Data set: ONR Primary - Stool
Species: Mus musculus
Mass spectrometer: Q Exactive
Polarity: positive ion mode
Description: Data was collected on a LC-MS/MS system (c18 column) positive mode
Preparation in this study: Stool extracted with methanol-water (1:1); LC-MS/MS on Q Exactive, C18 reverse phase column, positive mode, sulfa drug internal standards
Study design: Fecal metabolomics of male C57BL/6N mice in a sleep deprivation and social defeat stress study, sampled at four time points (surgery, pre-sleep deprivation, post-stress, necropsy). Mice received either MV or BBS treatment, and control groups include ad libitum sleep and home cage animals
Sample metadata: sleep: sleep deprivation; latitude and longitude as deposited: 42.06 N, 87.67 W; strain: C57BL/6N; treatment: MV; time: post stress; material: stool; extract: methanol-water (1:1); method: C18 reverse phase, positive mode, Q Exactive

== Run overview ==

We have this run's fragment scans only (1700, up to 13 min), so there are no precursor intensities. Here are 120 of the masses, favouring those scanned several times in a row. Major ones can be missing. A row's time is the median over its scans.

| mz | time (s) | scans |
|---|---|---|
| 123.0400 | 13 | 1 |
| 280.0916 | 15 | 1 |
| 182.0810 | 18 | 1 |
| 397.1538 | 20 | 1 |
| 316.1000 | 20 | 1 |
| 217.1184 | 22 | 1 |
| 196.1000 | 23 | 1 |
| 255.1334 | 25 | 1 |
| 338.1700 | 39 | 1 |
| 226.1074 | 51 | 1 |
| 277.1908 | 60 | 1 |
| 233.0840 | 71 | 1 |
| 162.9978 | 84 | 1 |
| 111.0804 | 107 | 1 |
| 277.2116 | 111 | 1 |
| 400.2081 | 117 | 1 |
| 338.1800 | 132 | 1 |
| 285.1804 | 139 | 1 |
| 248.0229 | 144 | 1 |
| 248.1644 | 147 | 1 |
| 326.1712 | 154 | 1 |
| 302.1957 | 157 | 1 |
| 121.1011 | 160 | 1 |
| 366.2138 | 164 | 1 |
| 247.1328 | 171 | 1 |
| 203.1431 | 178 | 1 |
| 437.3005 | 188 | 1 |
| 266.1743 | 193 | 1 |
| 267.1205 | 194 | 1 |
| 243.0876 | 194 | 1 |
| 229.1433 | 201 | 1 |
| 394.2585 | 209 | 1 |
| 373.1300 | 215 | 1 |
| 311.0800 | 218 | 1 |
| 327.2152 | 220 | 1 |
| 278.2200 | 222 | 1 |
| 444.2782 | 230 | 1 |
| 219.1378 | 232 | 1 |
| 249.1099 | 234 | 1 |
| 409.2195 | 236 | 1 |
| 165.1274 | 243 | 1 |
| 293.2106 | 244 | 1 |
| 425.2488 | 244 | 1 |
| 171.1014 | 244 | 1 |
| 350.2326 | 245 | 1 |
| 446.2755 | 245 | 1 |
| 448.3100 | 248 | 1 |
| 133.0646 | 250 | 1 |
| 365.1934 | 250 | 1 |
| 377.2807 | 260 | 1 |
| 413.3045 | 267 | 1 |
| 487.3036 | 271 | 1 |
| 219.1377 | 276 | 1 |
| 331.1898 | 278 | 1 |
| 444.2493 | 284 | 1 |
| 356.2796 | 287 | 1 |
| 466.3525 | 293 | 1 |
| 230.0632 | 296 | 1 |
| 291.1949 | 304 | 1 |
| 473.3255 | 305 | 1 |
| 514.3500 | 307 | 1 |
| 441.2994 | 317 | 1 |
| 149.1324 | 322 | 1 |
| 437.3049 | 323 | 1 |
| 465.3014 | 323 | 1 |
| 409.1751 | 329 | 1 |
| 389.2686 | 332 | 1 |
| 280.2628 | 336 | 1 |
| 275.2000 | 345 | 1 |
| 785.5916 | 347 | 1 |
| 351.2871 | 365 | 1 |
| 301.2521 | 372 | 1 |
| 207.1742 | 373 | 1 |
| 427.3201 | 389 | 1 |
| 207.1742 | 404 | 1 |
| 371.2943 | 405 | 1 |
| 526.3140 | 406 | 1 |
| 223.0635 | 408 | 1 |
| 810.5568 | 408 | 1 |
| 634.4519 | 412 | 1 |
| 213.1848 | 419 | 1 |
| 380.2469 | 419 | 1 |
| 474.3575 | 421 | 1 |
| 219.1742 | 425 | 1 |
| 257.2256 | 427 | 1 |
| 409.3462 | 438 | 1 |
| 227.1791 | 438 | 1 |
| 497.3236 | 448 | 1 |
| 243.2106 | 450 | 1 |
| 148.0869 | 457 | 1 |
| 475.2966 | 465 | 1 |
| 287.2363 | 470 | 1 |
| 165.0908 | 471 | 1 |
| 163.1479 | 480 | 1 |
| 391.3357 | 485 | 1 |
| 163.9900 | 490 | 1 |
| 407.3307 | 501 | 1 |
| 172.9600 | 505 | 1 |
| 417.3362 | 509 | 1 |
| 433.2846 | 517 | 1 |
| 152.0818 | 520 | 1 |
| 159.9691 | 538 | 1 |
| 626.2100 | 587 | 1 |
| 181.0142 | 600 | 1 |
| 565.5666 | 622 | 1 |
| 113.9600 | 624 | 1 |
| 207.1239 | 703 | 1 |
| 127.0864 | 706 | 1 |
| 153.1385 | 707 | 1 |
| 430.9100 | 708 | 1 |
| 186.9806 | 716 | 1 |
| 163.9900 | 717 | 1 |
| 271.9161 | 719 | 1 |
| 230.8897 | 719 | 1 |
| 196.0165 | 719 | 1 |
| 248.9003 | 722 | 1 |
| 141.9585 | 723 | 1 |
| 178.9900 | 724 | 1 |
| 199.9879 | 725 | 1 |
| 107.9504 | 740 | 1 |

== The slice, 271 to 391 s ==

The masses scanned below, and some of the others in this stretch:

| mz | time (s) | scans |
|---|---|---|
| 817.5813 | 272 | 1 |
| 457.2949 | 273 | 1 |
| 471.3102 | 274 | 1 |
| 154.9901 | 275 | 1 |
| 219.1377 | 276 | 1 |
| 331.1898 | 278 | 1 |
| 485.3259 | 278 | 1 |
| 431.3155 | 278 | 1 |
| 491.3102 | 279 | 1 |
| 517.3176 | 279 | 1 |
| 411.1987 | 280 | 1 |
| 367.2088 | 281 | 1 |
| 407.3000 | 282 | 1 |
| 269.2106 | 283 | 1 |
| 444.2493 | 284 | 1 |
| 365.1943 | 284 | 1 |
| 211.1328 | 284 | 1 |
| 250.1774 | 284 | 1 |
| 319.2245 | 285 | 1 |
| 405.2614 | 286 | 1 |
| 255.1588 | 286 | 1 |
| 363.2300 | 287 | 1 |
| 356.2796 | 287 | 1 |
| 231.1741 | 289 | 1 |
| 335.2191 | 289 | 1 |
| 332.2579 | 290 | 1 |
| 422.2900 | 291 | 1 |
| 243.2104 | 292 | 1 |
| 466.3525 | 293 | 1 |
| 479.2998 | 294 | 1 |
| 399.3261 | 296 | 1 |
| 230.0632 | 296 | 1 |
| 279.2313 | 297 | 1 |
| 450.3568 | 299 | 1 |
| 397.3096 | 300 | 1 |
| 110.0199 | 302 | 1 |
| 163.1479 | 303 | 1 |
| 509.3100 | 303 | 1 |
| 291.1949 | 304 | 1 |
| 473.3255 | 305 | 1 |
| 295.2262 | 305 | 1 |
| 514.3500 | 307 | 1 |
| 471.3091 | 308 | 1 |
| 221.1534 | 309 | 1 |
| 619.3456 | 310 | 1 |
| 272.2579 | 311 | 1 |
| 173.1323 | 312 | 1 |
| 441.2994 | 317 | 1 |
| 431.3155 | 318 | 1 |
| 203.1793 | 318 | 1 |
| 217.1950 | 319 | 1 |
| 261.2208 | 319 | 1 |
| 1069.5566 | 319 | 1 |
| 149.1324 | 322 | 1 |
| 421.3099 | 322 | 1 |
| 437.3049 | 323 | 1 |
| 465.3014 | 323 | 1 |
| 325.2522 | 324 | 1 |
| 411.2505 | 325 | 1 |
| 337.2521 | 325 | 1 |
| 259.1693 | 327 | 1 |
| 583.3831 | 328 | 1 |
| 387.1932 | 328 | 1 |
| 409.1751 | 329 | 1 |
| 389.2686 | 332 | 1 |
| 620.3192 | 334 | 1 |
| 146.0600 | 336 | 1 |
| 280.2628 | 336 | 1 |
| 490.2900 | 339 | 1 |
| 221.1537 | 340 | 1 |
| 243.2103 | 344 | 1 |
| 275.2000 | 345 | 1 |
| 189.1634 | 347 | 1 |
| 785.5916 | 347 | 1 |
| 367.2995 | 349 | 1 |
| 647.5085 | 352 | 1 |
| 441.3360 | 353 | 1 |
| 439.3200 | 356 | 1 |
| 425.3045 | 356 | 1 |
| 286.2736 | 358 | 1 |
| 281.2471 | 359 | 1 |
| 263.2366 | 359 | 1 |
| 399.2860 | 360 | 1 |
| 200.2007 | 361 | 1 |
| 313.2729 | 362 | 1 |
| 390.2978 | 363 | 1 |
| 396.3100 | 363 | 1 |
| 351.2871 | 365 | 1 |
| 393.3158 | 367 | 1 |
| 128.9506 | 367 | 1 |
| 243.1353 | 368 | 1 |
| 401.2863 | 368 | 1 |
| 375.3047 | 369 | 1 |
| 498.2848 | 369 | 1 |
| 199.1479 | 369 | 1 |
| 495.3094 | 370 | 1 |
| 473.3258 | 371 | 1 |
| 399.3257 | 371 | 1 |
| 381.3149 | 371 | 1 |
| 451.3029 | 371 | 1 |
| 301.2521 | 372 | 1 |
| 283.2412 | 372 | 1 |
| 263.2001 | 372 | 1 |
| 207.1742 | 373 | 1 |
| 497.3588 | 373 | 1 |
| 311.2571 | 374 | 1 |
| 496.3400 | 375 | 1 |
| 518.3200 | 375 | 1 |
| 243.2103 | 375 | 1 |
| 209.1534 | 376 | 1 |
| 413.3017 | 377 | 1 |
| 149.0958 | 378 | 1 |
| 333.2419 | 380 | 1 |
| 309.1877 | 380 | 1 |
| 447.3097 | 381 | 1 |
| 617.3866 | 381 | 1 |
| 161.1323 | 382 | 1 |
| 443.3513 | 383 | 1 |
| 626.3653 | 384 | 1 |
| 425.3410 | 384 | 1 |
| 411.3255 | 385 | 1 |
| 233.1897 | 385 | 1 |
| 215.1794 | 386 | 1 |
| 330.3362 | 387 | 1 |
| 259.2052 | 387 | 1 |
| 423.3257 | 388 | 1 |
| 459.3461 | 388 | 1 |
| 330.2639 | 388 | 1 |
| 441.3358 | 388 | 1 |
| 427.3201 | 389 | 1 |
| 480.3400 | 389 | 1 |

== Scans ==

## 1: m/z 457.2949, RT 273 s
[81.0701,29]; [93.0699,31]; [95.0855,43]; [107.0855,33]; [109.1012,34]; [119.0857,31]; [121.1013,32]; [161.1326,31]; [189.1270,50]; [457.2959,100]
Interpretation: Fragments with one fitting formula: 161.1326 C12H17+, 121.1013 C9H13+, 119.0857 C9H11+, 109.1012 C8H13+, 107.0855 C8H11+, 95.0855 C7H11+, 93.0699 C7H9+, 81.0701 C6H9+. Candidate ion formulas, none certain: C29H37N4O+, score 0.10.

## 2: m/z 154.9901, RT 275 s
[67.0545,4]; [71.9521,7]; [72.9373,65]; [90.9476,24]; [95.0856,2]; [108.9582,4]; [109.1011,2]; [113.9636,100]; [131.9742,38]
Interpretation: Likely inorganic or metal-containing ion.

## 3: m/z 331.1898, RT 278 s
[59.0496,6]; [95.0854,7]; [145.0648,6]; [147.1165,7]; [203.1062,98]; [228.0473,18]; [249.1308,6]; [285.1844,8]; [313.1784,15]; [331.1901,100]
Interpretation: [M+H]+ of C20H26O4; a weak lead is 15-Hydroxy-7-oxodehydroabietic acid, CC(C)(O)c1ccc2c(c1)C(=O)CC1C(C)(C(=O)O)CCCC21C or something close to it. Class: Prenol lipids.
Fragment ions:
- 59.0496 C3H7O+
- 95.0854 C7H11+
- 145.0648 C10H9O+ (C10H18O3 lost)
- 147.1165 C11H15+ (C9H12O4 lost)
- 203.1062 C13H15O2+ (C7H12O2 lost)
- 285.1844 C19H25O2+ (CH2O2 lost)
- 313.1784 C20H25O3+ (H2O lost)
- 331.1901 C20H27O4+ precursor
Chance of each structure for C20H26O4 [M+H]+:
- 0.41 15-Hydroxy-7-oxodehydroabietic acid, CC(C)(O)c1ccc2c(c1)C(=O)CC1C(C)(C(=O)O)CCCC21C
- 0.16 CC(C(=O)O)c1ccc2c(c1)CCC1C(C)(C(=O)O)CCCC21C
- 0.07 CCc1c(C(=O)O)ccc2c1CCC1C(C)(C(=O)O)CCCC21C
- 0.36 not listed

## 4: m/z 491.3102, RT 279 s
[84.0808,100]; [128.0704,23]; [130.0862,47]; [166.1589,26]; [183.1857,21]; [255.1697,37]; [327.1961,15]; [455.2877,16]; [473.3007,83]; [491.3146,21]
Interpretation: Best ion formula, uncertain: C27H43N2O6+.
Fragment ions:
- 84.0808 C5H10N+
- 128.0704 C6H10NO2+
- 130.0862 C6H12NO2+
- 166.1589 C11H20N+
- 183.1857 C11H23N2+
- 255.1697 C13H23N2O3+
- 327.1961 C21H27O3+ (C6H16N2O3 lost)
- 473.3007 C27H41N2O5+ (H2O lost)
- 491.3146 C27H43N2O6+ precursor

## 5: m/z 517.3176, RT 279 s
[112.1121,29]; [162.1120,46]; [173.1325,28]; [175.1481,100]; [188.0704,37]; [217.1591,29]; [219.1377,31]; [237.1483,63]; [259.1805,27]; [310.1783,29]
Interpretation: C30H45O7+; most likely C30H44O7 as [M+H]+. No structure assigned. This scan alone may not settle the call.
Fragment ions:
- 173.1325 C13H17+
- 175.1481 C13H19+
- 217.1591 C15H21O+
- 219.1377 C14H19O2+
- 237.1483 C14H21O3+
- 310.1783 C17H26O5+•

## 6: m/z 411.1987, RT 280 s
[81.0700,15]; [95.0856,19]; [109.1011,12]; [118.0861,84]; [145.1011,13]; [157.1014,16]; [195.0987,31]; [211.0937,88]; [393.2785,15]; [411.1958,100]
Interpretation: Fragments with one fitting formula: 157.1014 C12H13+, 145.1011 C11H13+, 118.0861 C5H12NO2+, 109.1011 C8H13+, 95.0856 C7H11+, 81.0700 C6H9+.

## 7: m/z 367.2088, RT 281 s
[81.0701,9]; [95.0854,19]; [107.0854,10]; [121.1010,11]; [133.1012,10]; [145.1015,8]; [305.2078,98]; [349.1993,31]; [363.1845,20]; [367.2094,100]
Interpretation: Best ion formula, uncertain: C18H32NaO6+. This scan alone may not settle the call.
Fragment ions:
- 81.0701 C6H9+
- 95.0854 C7H11+
- 107.0854 C8H11+
- 121.1010 C9H13+
- 133.1012 C10H13+
- 145.1015 C11H13+
- 305.2078 C17H30NaO3+ (CH2O3 lost)
- 349.1993 C18H30NaO5+ (H2O lost)
- 367.2094 C18H32NaO6+ precursor

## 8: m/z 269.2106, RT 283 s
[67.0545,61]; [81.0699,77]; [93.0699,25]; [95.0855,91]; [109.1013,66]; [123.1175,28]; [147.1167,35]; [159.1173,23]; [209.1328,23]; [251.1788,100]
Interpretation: Best ion formula, uncertain: C16H29O3+.
Fragment ions:
- 67.0545 C5H7+
- 81.0699 C6H9+ (C10H20O3 lost)
- 93.0699 C7H9+ (C9H20O3 lost)
- 95.0855 C7H11+ (C9H18O3 lost)
- 109.1013 C8H13+ (C8H16O3 lost)
- 123.1175 C9H15+ (C7H14O3 lost)
- 147.1167 C11H15+

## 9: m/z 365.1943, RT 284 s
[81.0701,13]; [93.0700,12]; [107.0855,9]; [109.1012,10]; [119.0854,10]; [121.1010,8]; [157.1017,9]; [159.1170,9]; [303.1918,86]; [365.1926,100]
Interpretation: Fragments with one fitting formula: 159.1170 C12H15+, 157.1017 C12H13+, 121.1010 C9H13+, 119.0854 C9H11+, 109.1012 C8H13+, 107.0855 C8H11+, 93.0700 C7H9+, 81.0701 C6H9+.

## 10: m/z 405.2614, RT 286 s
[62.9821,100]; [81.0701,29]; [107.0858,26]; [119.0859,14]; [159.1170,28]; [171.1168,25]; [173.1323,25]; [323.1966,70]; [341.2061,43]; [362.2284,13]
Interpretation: Fragments with one fitting formula: 173.1323 C13H17+, 171.1168 C13H15+, 159.1170 C12H15+, 119.0859 C9H11+, 107.0858 C8H11+, 81.0701 C6H9+.

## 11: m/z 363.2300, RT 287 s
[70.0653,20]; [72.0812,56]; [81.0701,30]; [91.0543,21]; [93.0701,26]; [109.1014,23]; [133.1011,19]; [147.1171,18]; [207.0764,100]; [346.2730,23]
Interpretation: Fragments with one fitting formula: 147.1171 C11H15+, 133.1011 C10H13+, 109.1014 C8H13+, 93.0701 C7H9+, 91.0543 C7H7+, 81.0701 C6H9+, 72.0812 C4H10N+, 70.0653 C4H8N+.

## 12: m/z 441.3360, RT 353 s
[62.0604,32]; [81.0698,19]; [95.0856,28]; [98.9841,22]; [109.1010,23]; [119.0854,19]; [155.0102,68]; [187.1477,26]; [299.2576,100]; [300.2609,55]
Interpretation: Composition C29H45O3+; not identified further.
Fragment ions:
- 81.0698 C6H9+
- 95.0856 C7H11+
- 109.1010 C8H13+
- 119.0854 C9H11+
- 187.1477 C14H19+
- 299.2576 C18H35O3+ (C11H10 lost)

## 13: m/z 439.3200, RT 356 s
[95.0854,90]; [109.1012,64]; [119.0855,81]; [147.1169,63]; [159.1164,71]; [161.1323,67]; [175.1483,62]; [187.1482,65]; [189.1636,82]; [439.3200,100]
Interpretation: Level 3: related to the [M+H]+ ion of 3-Hydroxy-11-ursen-28,13-olide, CC1CCC23CCC4(C)C5(C)CCC6C(C)(C)C(O)CCC6(C)C5C=CC4(OC2=O)C3C1C, with -CH4 (-16.0313 Da). Likely C29H42O3, observed as [M+H]+. The formula is firmer than the structure.
Fragment ions:
- 95.0854 C7H11+
- 109.1012 C8H13+
- 119.0855 C9H11+
- 147.1169 C11H15+
- 159.1164 C12H15+
- 161.1323 C12H17+
- 175.1483 C13H19+
- 187.1482 C14H19+
- 189.1636 C14H21+
- 439.3200 C29H43O3+ precursor

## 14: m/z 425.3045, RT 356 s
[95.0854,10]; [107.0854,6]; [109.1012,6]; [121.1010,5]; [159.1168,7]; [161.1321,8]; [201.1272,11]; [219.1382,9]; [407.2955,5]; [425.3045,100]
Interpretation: Composition C28H41O3+; not identified further.
Fragment ions:
- 95.0854 C7H11+
- 107.0854 C8H11+
- 109.1012 C8H13+
- 121.1010 C9H13+
- 159.1168 C12H15+
- 161.1321 C12H17+
- 201.1272 C14H17O+
- 219.1382 C14H19O2+
- 407.2955 C28H39O2+ (H2O lost)
- 425.3045 C28H41O3+ precursor

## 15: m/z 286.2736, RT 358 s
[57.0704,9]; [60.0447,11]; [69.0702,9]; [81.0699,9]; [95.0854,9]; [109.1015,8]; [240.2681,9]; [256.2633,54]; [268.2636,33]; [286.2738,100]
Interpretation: C17H36NO2+; most likely C17H35NO2 as [M+H]+. No structure assigned.
Fragment ions:
- 57.0704 C4H9+
- 60.0447 C2H6NO+
- 69.0702 C5H9+
- 81.0699 C6H9+
- 95.0854 C7H11+
- 109.1015 C8H13+
- 240.2681 C16H34N+ (CH2O2 lost)
- 256.2633 C16H34NO+ (CH2O lost)
- 268.2636 C17H34NO+ (H2O lost)
- 286.2738 C17H36NO2+ precursor
Chance of each structure for C17H35NO2 [M+H]+:
- 0.14 3-dehydro-15-methylhexadecasphinganine, CC(C)CCCCCCCCCCCC(=O)C(N)CO
- 0.04 2-amino-1-hydroxyheptadecan-3-one, CCCCCCCCCCCCCCC(=O)C(N)CO
- 0.82 not listed

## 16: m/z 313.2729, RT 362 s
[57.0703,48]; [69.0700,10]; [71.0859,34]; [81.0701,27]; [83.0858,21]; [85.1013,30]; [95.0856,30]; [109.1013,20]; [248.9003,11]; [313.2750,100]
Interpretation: Composition C19H37O3+; not identified further.
Fragment ions:
- 57.0703 C4H9+
- 69.0700 C5H9+
- 71.0859 C5H11+
- 81.0701 C6H9+
- 83.0858 C6H11+
- 85.1013 C6H13+
- 95.0856 C7H11+
- 109.1013 C8H13+
- 313.2750 C19H37O3+ precursor

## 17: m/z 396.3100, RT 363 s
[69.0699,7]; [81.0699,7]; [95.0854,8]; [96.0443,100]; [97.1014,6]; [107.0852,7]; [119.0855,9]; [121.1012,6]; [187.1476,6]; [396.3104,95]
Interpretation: Best ion formula, uncertain: C23H42NO4+.
Fragment ions:
- 69.0699 C5H9+
- 81.0699 C6H9+
- 95.0854 C7H11+
- 96.0443 C5H6NO+
- 97.1014 C7H13+
- 107.0852 C8H11+
- 119.0855 C9H11+
- 121.1012 C9H13+
- 187.1476 C14H19+
- 396.3104 C23H42NO4+ precursor

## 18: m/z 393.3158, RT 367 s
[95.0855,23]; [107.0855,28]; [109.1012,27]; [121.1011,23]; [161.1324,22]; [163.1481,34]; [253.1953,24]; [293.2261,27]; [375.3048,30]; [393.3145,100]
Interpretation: Composition C28H41O+; not identified further.
Fragment ions:
- 95.0855 C7H11+
- 107.0855 C8H11+
- 109.1012 C8H13+
- 121.1011 C9H13+
- 161.1324 C12H17+
- 163.1481 C12H19+
- 253.1953 C19H25+ (C9H16O lost)
- 293.2261 C22H29+ (C6H12O lost)
- 375.3048 C28H39+ (H2O lost)
- 393.3145 C28H41O+ precursor

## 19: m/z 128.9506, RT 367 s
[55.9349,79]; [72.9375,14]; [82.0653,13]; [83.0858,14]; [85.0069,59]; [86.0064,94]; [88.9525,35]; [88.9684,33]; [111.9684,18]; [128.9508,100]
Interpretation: Likely inorganic or metal-containing ion.

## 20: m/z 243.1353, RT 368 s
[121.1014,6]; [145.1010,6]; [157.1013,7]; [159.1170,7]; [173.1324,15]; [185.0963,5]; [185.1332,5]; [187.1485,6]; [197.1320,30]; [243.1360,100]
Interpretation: Best ion formula, uncertain: C14H20NaO2+.
Fragment ions:
- 121.1014 C9H13+ (C5H7NaO2 lost)
- 145.1010 C11H13+ (C3H7NaO2 lost)
- 157.1013 C12H13+
- 159.1170 C12H15+ (C2H5NaO2 lost)
- 173.1324 C13H17+ (CH3NaO2 lost)
- 185.1332 C14H17+
- 243.1360 C14H20NaO2+ precursor

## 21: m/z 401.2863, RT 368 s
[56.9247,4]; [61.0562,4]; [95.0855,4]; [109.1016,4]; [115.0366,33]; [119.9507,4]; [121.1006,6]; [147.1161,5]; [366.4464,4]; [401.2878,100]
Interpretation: C20H42NaO6+; most likely C20H42O6 as [M+Na]+. No structure assigned. This scan alone may not settle the call.
Fragment ions:
- 95.0855 C7H11+
- 109.1016 C8H13+
- 115.0366 C3H8NaO3+
- 121.1006 C9H13+
- 147.1161 C11H15+
- 401.2878 C20H42NaO6+ precursor

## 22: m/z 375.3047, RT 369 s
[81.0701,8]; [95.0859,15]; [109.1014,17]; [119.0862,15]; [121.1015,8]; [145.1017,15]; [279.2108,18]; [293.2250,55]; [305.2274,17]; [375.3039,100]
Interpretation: Best ion formula, uncertain: C28H39+. This ion alone may not settle the call.
Fragment ions:
- 81.0701 C6H9+
- 95.0859 C7H11+
- 109.1014 C8H13+
- 119.0862 C9H11+
- 121.1015 C9H13+
- 145.1017 C11H13+
- 279.2108 C21H27+ (C7H12 lost)
- 293.2250 C22H29+ (C6H10 lost)
- 305.2274 C23H29+ (C5H10 lost)
- 375.3039 C28H39+ precursor

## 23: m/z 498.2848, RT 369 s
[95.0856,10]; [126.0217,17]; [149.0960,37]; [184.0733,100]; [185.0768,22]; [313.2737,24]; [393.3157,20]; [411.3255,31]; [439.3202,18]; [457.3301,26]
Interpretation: Likely the lipid LPS 16:0 (C22H44NO9P, [M+H]+). This scan alone may not settle the call.
Fragment ions:
- 95.0856 C7H11+
- 149.0960 C10H13O+
- 184.0733 C5H15NO4P+
- 313.2737 C19H37O3+ (C3H8NO6P lost)

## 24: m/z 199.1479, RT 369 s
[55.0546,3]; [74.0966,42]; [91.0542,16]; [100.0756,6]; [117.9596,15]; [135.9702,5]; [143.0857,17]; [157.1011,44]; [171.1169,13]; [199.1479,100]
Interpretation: Best ion formula, uncertain: C15H19+.
Fragment ions:
- 55.0546 C4H7+ (C11H12 lost)
- 91.0542 C7H7+ (C8H12 lost)
- 143.0857 C11H11+ (C4H8 lost)
- 157.1011 C12H13+ (C3H6 lost)
- 171.1169 C13H15+ (C2H4 lost)
- 199.1479 C15H19+ precursor

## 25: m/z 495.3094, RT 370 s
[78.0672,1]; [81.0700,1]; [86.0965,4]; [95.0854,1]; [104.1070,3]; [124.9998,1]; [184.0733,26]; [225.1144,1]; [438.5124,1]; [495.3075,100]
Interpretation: Fragments with one fitting formula: 104.1070 C5H14NO+, 86.0965 C5H12N+.

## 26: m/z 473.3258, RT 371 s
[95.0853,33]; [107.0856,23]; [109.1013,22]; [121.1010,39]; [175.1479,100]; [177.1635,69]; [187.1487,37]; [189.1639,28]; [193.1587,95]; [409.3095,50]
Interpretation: C29H45O5+; most likely C29H44O5 as [M+H]+. No structure assigned.
Fragment ions:
- 95.0853 C7H11+
- 107.0856 C8H11+
- 109.1013 C8H13+
- 121.1010 C9H13+
- 175.1479 C13H19+
- 177.1635 C13H21+
- 187.1487 C14H19+
- 189.1639 C14H21+
- 193.1587 C13H21O+
- 409.3095 C28H41O2+ (CH2O2 + H2O lost)

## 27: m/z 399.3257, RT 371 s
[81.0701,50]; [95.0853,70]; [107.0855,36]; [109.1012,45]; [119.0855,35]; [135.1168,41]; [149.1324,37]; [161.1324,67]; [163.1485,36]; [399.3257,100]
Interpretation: Level 3: related to the [M+H-H2O]+ ion of 24(S)-hydroxycholesterol, CC(C)C(O)CCC(C)C1CCC2C3CC=C4CC(O)CCC4(C)C3CCC12C, with +O -H2 (+13.9793 Da). That gives C27H43O2+. Probably CH2 oxidized to a carbonyl; the site is not known. The link is tentative.
Fragment ions:
- 81.0701 C6H9+
- 95.0853 C7H11+
- 107.0855 C8H11+
- 109.1012 C8H13+
- 119.0855 C9H11+
- 135.1168 C10H15+
- 149.1324 C11H17+
- 161.1324 C12H17+
- 163.1485 C12H19+
- 399.3257 C27H43O2+ precursor

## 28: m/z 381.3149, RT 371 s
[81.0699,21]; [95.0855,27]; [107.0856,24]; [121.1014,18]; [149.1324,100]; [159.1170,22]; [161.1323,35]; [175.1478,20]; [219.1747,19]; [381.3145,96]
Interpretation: Composition C27H41O+; not identified further.
Fragment ions:
- 81.0699 C6H9+
- 95.0855 C7H11+
- 107.0856 C8H11+
- 121.1014 C9H13+
- 149.1324 C11H17+
- 159.1170 C12H15+
- 161.1323 C12H17+
- 175.1478 C13H19+
- 219.1747 C15H23O+ (C12H18 lost)
- 381.3145 C27H41O+ precursor

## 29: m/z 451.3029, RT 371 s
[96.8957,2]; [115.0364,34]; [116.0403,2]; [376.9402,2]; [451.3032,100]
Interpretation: Best ion formula, uncertain: C24H44NaO6+.
Fragment ions:
- 115.0364 C3H8NaO3+
- 451.3032 C24H44NaO6+ precursor

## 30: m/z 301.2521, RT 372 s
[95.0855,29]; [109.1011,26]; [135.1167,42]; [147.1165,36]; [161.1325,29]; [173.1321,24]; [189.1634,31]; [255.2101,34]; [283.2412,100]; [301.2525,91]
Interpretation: Composition C21H33O+; not identified further.
Fragment ions:
- 95.0855 C7H11+
- 109.1011 C8H13+ (C13H20O lost)
- 135.1167 C10H15+ (C11H18O lost)
- 147.1165 C11H15+ (C10H18O lost)
- 161.1325 C12H17+ (C9H16O lost)
- 173.1321 C13H17+ (C8H16O lost)
- 189.1634 C14H21+ (C7H12O lost)
- 255.2101 C19H27+ (C2H6O lost)
- 283.2412 C21H31+ (H2O lost)
- 301.2525 C21H33O+ precursor

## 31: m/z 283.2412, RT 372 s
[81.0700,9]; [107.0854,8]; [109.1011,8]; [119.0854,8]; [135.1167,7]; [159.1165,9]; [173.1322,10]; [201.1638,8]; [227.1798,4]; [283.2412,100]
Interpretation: Composition C21H31+; not identified further.
Fragment ions:
- 81.0700 C6H9+
- 107.0854 C8H11+ (C13H20 lost)
- 109.1011 C8H13+ (C13H18 lost)
- 119.0854 C9H11+ (C12H20 lost)
- 135.1167 C10H15+ (C11H16 lost)
- 159.1165 C12H15+ (C9H16 lost)
- 173.1322 C13H17+ (C8H14 lost)
- 201.1638 C15H21+ (C6H10 lost)
- 227.1798 C17H23+ (C4H8 lost)
- 283.2412 C21H31+ precursor
Chance of each structure for C21H34O2 [M+H-2H2O]+:
- 0.16 C=CC1CCC2C3C(O)CC4CC(O)CCC4(C)C3CCC12C
- 0.09 C=CC1CCC2C3CCC4CC(O)CCC4(C)C3CC(O)C12C
- 0.75 not listed

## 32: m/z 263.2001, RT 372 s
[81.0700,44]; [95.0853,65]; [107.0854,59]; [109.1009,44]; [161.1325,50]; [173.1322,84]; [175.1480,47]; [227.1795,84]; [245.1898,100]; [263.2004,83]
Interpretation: Composition C17H27O2+; not identified further.
Fragment ions:
- 81.0700 C6H9+ (C11H18O2 lost)
- 95.0853 C7H11+ (C10H16O2 lost)
- 107.0854 C8H11+ (C9H16O2 lost)
- 109.1009 C8H13+ (C9H14O2 lost)
- 161.1325 C12H17+ (C5H10O2 lost)
- 173.1322 C13H17+ (C4H10O2 lost)
- 175.1480 C13H19+ (C4H8O2 lost)
- 227.1795 C17H23+ (2 H2O lost)
- 245.1898 C17H25O+ (H2O lost)
- 263.2004 C17H27O2+ precursor

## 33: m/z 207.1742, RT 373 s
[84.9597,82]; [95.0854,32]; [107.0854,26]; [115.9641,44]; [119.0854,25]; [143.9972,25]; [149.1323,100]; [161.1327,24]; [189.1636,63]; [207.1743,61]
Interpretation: Composition C14H23O+; not identified further.
Fragment ions:
- 95.0854 C7H11+ (C7H12O lost)
- 107.0854 C8H11+ (C6H12O lost)
- 119.0854 C9H11+ (C5H12O lost)
- 149.1323 C11H17+ (C3H6O lost)
- 161.1327 C12H17+ (C2H6O lost)
- 189.1636 C14H21+ (H2O lost)
- 207.1743 C14H23O+ precursor

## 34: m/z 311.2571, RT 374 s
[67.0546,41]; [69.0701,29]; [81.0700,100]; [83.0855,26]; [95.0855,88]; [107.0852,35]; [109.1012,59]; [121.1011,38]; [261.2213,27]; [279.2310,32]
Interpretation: Composition C19H35O3+; not identified further. Class: Fatty Acyls.
Fragment ions:
- 67.0546 C5H7+
- 69.0701 C5H9+
- 81.0700 C6H9+
- 83.0855 C6H11+
- 95.0855 C7H11+
- 107.0852 C8H11+
- 109.1012 C8H13+
- 121.1011 C9H13+ (C10H22O3 lost)
- 261.2213 C18H29O+
- 279.2310 C18H31O2+ (CH4O lost)

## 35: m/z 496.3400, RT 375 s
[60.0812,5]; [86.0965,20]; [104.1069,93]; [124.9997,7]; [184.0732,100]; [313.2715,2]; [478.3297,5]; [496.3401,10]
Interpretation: [M+H]+ of LPC 16:0, C24H50NO7P (rule-based lipid annotation). The spectrum gives chain length, not branching or attachment site.
Fragment ions:
- 60.0812 C3H10N+
- 86.0965 C5H12N+
- 104.1069 C5H14NO+
- 124.9997 C2H6O4P+
- 184.0732 C5H15NO4P+
- 478.3297 C24H49NO6P+ (H2O lost)
- 496.3401 C24H51NO7P+ precursor

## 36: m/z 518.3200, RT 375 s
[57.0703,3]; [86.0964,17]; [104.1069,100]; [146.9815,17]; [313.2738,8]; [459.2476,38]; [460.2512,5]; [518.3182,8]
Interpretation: Appears at about the same time as scan 35, and together they fit one molecule, C24H50NO7P, as [M+H]+ there and [M+Na]+ here. Lipid LPC 16:0 (C24H50NO7P, [M+Na]+), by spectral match. The spectrum gives chain length, not branching or attachment site.
Fragment ions:
- 57.0703 C4H9+
- 86.0964 C5H12N+
- 104.1069 C5H14NO+
- 146.9815 C2H5NaO4P+
- 313.2738 C19H37O3+
- 459.2476 C21H41NaO7P+ (C3H9N lost)
- 518.3182 C24H50NNaO7P+ precursor

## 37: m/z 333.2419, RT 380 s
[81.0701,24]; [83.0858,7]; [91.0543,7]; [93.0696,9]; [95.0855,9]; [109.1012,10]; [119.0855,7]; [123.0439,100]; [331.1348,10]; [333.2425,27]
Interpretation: Composition C21H33O3+; not identified further.
Fragment ions:
- 81.0701 C6H9+
- 83.0858 C6H11+
- 91.0543 C7H7+
- 93.0696 C7H9+
- 95.0855 C7H11+
- 109.1012 C8H13+
- 119.0855 C9H11+
- 123.0439 C7H7O2+
- 333.2425 C21H33O3+ precursor

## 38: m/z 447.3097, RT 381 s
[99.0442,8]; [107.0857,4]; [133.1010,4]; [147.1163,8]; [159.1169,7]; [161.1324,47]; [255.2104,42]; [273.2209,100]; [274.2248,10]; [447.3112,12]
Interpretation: Composition C27H43O5+; not identified further.
Fragment ions:
- 99.0442 C5H7O2+
- 107.0857 C8H11+
- 147.1163 C11H15+
- 159.1169 C12H15+
- 161.1324 C12H17+
- 255.2104 C19H27+ (C8H16O5 lost)
- 273.2209 C19H29O+ (C8H14O4 lost)
- 447.3112 C27H43O5+ precursor

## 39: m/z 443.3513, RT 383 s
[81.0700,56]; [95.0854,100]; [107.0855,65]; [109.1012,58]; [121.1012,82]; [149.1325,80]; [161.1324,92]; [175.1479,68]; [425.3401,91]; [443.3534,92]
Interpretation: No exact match. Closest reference: 22-Hydoxy-2-hopen-1-one, CC(C)(O)C1CCC2(C)C1CCC1(C)C2CCC2C3(C)C(=O)C=CC(C)(C)C3CCC21C ([M+H]+ 441.3727), shifted by +1.9793 (+O -CH2). Likely C29H46O3, observed as [M+H]+. The formula is firmer than the structure.
Fragment ions:
- 81.0700 C6H9+
- 95.0854 C7H11+
- 107.0855 C8H11+
- 109.1012 C8H13+
- 121.1012 C9H13+
- 149.1325 C11H17+
- 161.1324 C12H17+
- 175.1479 C13H19+
- 425.3401 C29H45O2+ (H2O lost)
- 443.3534 C29H47O3+ precursor

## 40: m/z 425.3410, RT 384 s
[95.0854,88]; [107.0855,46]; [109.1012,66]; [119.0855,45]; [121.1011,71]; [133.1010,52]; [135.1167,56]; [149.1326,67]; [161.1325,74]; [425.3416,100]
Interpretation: Elutes with scan 39, and the two masses fit one molecule, C29H46O3, as [M+H]+ there and [M+H-H2O]+ here. So this ion is probably C29H45O2+.
Fragment ions:
- 95.0854 C7H11+
- 107.0855 C8H11+
- 109.1012 C8H13+
- 119.0855 C9H11+
- 121.1011 C9H13+
- 133.1010 C10H13+
- 135.1167 C10H15+
- 149.1326 C11H17+
- 161.1325 C12H17+
- 425.3416 C29H45O2+ precursor

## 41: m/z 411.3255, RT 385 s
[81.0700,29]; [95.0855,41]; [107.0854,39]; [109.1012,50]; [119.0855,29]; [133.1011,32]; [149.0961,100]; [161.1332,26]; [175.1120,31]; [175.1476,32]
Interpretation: Composition C28H43O2+; not identified further.
Fragment ions:
- 81.0700 C6H9+
- 95.0855 C7H11+
- 107.0854 C8H11+
- 109.1012 C8H13+
- 119.0855 C9H11+
- 133.1011 C10H13+
- 149.0961 C10H13O+
- 161.1332 C12H17+
- 175.1120 C12H15O+
- 175.1476 C13H19+

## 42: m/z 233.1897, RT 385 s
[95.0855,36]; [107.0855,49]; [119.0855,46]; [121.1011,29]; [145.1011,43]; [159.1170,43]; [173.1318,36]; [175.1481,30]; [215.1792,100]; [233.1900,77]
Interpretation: Composition C16H25O+; not identified further.
Fragment ions:
- 95.0855 C7H11+ (C9H14O lost)
- 107.0855 C8H11+ (C8H14O lost)
- 119.0855 C9H11+ (C7H14O lost)
- 121.1011 C9H13+ (C7H12O lost)
- 145.1011 C11H13+ (C5H12O lost)
- 159.1170 C12H15+ (C4H10O lost)
- 173.1318 C13H17+ (C3H8O lost)
- 175.1481 C13H19+ (C3H6O lost)
- 215.1792 C16H23+ (H2O lost)
- 233.1900 C16H25O+ precursor

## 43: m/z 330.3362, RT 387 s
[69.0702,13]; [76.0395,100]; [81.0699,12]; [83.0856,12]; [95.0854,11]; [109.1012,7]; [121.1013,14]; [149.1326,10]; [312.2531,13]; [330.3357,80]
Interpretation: Composition C20H44NO2+; not identified further.
Fragment ions:
- 69.0702 C5H9+
- 81.0699 C6H9+
- 83.0856 C6H11+
- 95.0854 C7H11+
- 109.1012 C8H13+
- 121.1013 C9H13+
- 149.1326 C11H17+
- 330.3357 C20H44NO2+ precursor

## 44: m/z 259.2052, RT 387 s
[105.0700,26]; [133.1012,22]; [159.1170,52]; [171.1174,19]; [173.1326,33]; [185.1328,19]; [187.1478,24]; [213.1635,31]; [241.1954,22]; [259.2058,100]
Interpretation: Composition C18H27O+; not identified further. Class: Fatty Acyls.
Fragment ions:
- 105.0700 C8H9+ (C10H18O lost)
- 133.1012 C10H13+ (C8H14O lost)
- 159.1170 C12H15+ (C6H12O lost)
- 171.1174 C13H15+ (C5H12O lost)
- 173.1326 C13H17+ (C5H10O lost)
- 185.1328 C14H17+ (C4H10O lost)
- 187.1478 C14H19+ (C4H8O lost)
- 213.1635 C16H21+ (C2H6O lost)
- 241.1954 C18H25+ (H2O lost)
- 259.2058 C18H27O+ precursor

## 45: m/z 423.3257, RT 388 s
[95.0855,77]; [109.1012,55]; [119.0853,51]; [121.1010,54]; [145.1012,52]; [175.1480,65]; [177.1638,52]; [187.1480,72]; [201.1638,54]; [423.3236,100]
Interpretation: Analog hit: Ursolic acid | CC1CCC2(C(=O)O)CCC3(C)C(=CCC4C5(C)CCC(O)C(C)(C)C5CCC43C)C2C1C | [M+H-H2O]+ | delta -16.0313 | -CH4. Ion formula C29H43O2+. The formula is firmer than the structure.
Fragment ions:
- 95.0855 C7H11+
- 109.1012 C8H13+
- 119.0853 C9H11+
- 121.1010 C9H13+
- 145.1012 C11H13+
- 175.1480 C13H19+
- 177.1638 C13H21+
- 187.1480 C14H19+
- 201.1638 C15H21+
- 423.3236 C29H43O2+ precursor

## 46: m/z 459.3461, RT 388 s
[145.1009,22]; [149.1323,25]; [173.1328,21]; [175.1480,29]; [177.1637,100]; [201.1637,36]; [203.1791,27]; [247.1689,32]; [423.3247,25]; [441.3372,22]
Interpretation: C29H47O4+; most likely C29H46O4 as [M+H]+. No structure assigned.
Fragment ions:
- 145.1009 C11H13+
- 149.1323 C11H17+
- 173.1328 C13H17+
- 175.1480 C13H19+
- 177.1637 C13H21+
- 201.1637 C15H21+
- 203.1791 C15H23+
- 247.1689 C16H23O2+
- 423.3247 C29H43O2+ (2 H2O lost)
- 441.3372 C29H45O3+ (H2O lost)

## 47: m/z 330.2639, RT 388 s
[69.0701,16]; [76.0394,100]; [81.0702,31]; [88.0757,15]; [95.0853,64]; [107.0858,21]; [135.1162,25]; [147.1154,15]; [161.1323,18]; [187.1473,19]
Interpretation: C18H36NO4+; most likely C18H35NO4 as [M+H]+. No structure assigned. Class: Carboxylic acids and derivatives.
Fragment ions:
- 69.0701 C5H9+
- 76.0394 C2H6NO2+
- 81.0702 C6H9+
- 88.0757 C4H10NO+
- 95.0853 C7H11+
- 107.0858 C8H11+
- 135.1162 C10H15+
- 161.1323 C12H17+
Chance of each structure for C18H35NO4 [M+H]+:
- 0.09 3-hydroxyhexadecanoyl glycine, CCCCCCCCCCCCCC(O)CC(=O)NCC(=O)O
- 0.07 O=C(O)CNC(=O)CCCCCCCCCCCCCCCO (in silico)
- 0.06 CCCCCCC(O)CCCCCCCCC(=O)NCC(=O)O (in silico)
- 0.78 not listed

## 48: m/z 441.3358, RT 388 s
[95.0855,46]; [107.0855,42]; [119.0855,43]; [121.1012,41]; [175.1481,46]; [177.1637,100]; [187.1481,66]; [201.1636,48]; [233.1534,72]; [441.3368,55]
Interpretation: Comes out with scan 46, and together they fit one molecule, C29H46O4, as [M+H]+ there and [M+H-H2O]+ here. That would make the ion C29H45O3+.
Fragment ions:
- 95.0855 C7H11+
- 107.0855 C8H11+
- 119.0855 C9H11+
- 121.1012 C9H13+
- 175.1481 C13H19+
- 177.1637 C13H21+
- 187.1481 C14H19+
- 201.1636 C15H21+
- 233.1534 C15H21O2+
- 441.3368 C29H45O3+ precursor

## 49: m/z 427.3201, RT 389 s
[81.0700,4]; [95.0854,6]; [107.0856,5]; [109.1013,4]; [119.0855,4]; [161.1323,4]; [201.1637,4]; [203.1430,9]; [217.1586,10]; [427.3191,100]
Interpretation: C28H43O3+; most likely C28H42O3 as [M+H]+. No structure assigned.
Fragment ions:
- 81.0700 C6H9+
- 95.0854 C7H11+
- 107.0856 C8H11+
- 109.1013 C8H13+
- 119.0855 C9H11+
- 161.1323 C12H17+
- 201.1637 C15H21+
- 203.1430 C14H19O+
- 217.1586 C15H21O+
- 427.3191 C28H43O3+ precursor

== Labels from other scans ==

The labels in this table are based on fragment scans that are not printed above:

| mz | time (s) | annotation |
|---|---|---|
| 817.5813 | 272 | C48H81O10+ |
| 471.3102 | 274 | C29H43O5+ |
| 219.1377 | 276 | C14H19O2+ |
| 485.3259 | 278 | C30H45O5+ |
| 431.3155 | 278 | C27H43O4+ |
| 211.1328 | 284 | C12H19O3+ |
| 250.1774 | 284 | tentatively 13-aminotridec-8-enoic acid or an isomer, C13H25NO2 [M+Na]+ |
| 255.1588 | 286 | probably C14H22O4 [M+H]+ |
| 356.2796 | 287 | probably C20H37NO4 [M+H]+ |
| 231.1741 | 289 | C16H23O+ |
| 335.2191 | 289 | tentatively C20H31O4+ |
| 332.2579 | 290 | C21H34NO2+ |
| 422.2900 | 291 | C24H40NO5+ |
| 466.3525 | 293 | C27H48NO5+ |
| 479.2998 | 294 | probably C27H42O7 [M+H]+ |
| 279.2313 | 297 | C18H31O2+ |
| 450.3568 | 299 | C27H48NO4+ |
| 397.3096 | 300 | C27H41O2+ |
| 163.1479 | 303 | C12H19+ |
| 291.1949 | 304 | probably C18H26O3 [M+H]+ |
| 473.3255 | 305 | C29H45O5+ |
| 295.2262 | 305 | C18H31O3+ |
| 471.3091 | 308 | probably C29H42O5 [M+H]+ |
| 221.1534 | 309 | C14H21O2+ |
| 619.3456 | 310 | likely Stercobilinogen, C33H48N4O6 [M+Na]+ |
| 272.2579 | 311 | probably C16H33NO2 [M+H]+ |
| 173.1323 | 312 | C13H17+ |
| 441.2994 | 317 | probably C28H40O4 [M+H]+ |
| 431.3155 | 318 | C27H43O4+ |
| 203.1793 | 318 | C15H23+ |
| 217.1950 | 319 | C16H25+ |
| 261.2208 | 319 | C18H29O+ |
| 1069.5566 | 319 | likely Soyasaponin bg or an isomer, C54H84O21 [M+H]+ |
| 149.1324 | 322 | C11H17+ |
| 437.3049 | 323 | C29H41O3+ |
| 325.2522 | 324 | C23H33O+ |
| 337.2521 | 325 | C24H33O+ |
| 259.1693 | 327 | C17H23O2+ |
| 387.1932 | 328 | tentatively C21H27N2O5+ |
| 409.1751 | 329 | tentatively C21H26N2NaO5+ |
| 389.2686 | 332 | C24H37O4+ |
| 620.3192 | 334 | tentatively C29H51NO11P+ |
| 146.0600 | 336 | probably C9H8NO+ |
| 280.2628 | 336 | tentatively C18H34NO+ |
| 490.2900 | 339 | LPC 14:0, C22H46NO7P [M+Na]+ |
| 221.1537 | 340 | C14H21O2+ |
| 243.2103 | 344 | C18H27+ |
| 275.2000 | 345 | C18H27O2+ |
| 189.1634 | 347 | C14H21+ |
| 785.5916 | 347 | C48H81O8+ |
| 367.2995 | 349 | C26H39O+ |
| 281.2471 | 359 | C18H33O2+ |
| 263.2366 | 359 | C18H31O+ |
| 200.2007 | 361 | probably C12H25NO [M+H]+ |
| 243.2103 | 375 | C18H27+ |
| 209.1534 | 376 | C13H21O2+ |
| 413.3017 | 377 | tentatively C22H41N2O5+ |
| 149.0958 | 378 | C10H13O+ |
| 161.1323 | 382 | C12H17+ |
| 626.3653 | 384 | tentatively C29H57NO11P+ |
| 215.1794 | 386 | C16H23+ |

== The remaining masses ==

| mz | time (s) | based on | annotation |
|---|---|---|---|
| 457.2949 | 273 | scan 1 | unknown |
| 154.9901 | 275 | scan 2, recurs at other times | probably an inorganic or metal-containing ion (perhaps background, or a peak's tail) |
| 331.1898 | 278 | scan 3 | tentatively 15-Hydroxy-7-oxodehydroabietic acid or an isomer, C20H26O4 [M+H]+ |
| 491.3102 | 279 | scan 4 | tentatively C27H43N2O6+ |
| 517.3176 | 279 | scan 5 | probably C30H44O7 [M+H]+ |
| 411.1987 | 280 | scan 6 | unknown |
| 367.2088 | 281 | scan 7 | tentatively C18H32NaO6+ |
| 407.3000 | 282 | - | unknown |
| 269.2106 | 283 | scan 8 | tentatively C16H29O3+ |
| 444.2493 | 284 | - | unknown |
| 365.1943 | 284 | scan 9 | unknown |
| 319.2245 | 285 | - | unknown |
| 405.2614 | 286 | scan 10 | unknown |
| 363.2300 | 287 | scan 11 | unknown |
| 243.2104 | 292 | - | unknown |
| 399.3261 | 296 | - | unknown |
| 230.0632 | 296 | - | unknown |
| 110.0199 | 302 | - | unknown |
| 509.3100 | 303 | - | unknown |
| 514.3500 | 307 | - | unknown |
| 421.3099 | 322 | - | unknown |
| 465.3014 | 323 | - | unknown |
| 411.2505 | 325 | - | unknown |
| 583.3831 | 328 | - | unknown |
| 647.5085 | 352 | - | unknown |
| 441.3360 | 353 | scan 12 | C29H45O3+ |
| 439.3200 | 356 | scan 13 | probably C29H42O3 [M+H]+ |
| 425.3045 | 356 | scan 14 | C28H41O3+ |
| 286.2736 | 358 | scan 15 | probably C17H35NO2 [M+H]+ |
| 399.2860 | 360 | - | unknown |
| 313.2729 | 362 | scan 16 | C19H37O3+ |
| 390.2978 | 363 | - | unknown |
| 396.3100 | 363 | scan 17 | tentatively C23H42NO4+ |
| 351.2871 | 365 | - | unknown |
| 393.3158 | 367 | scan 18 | C28H41O+ |
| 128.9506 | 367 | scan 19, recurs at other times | probably an inorganic or metal-containing ion (perhaps background, or a peak's tail) |
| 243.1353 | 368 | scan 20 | tentatively C14H20NaO2+ |
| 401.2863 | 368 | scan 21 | probably C20H42O6 [M+Na]+ |
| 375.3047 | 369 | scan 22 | tentatively C28H39+ |
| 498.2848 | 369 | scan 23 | likely LPS 16:0, C22H44NO9P [M+H]+ |
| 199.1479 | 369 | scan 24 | tentatively C15H19+ |
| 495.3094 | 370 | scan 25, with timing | probably [M+Na]+ of the molecule that gives 473.3258 (C29H44O5) |
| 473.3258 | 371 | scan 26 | probably C29H44O5 [M+H]+ |
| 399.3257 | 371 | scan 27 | C27H43O2+ |
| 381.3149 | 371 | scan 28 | C27H41O+ |
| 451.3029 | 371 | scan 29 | tentatively C24H44NaO6+ |
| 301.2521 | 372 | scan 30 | C21H33O+ |
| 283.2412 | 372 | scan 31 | C21H31+ |
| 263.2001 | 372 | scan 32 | C17H27O2+ |
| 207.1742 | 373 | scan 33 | C14H23O+ |
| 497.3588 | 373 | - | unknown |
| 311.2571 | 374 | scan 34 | C19H35O3+ |
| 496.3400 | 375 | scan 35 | LPC 16:0, C24H50NO7P [M+H]+ |
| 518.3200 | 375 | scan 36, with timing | probably [M+Na]+ of the molecule that gives 496.3400 (LPC 16:0) |
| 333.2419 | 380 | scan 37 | C21H33O3+ |
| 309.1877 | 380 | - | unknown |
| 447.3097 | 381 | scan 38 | C27H43O5+ |
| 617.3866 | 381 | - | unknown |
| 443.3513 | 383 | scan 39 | probably C29H46O3 [M+H]+ |
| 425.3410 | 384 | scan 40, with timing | probably [M+H-H2O]+ of the molecule that gives 443.3513 (C29H46O3) |
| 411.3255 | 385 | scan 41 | C28H43O2+ |
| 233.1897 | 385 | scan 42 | C16H25O+ |
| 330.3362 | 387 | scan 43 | C20H44NO2+ |
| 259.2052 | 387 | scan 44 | C18H27O+ |
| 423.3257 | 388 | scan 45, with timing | probably [M+H-2H2O]+ of the molecule that gives 459.3461 (C29H46O4) |
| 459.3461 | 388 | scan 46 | probably C29H46O4 [M+H]+ |
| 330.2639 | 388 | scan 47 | probably C18H35NO4 [M+H]+ |
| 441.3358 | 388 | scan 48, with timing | probably [M+H-H2O]+ of the molecule that gives 459.3461 (C29H46O4) |
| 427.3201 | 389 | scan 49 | probably C28H42O3 [M+H]+ |
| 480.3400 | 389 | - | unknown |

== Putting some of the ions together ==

- At 371 s, 2 masses probably come from one molecule, C29H44O5: 473.3258 [M+H]+ and 495.3094 [M+Na]+.
- At 375 s, 2 masses probably come from one molecule, LPC 16:0 (C24H50NO7P): 496.3400 [M+H]+ and 518.3200 [M+Na]+.
- At 383 s, 2 masses probably come from one molecule, C29H46O3: 443.3513 [M+H]+ and 425.3410 [M+H-H2O]+.
- At 388 s, 3 masses probably come from one molecule, C29H46O4: 459.3461 [M+H]+, 441.3358 [M+H-H2O]+ and 423.3257 [M+H-2H2O]+.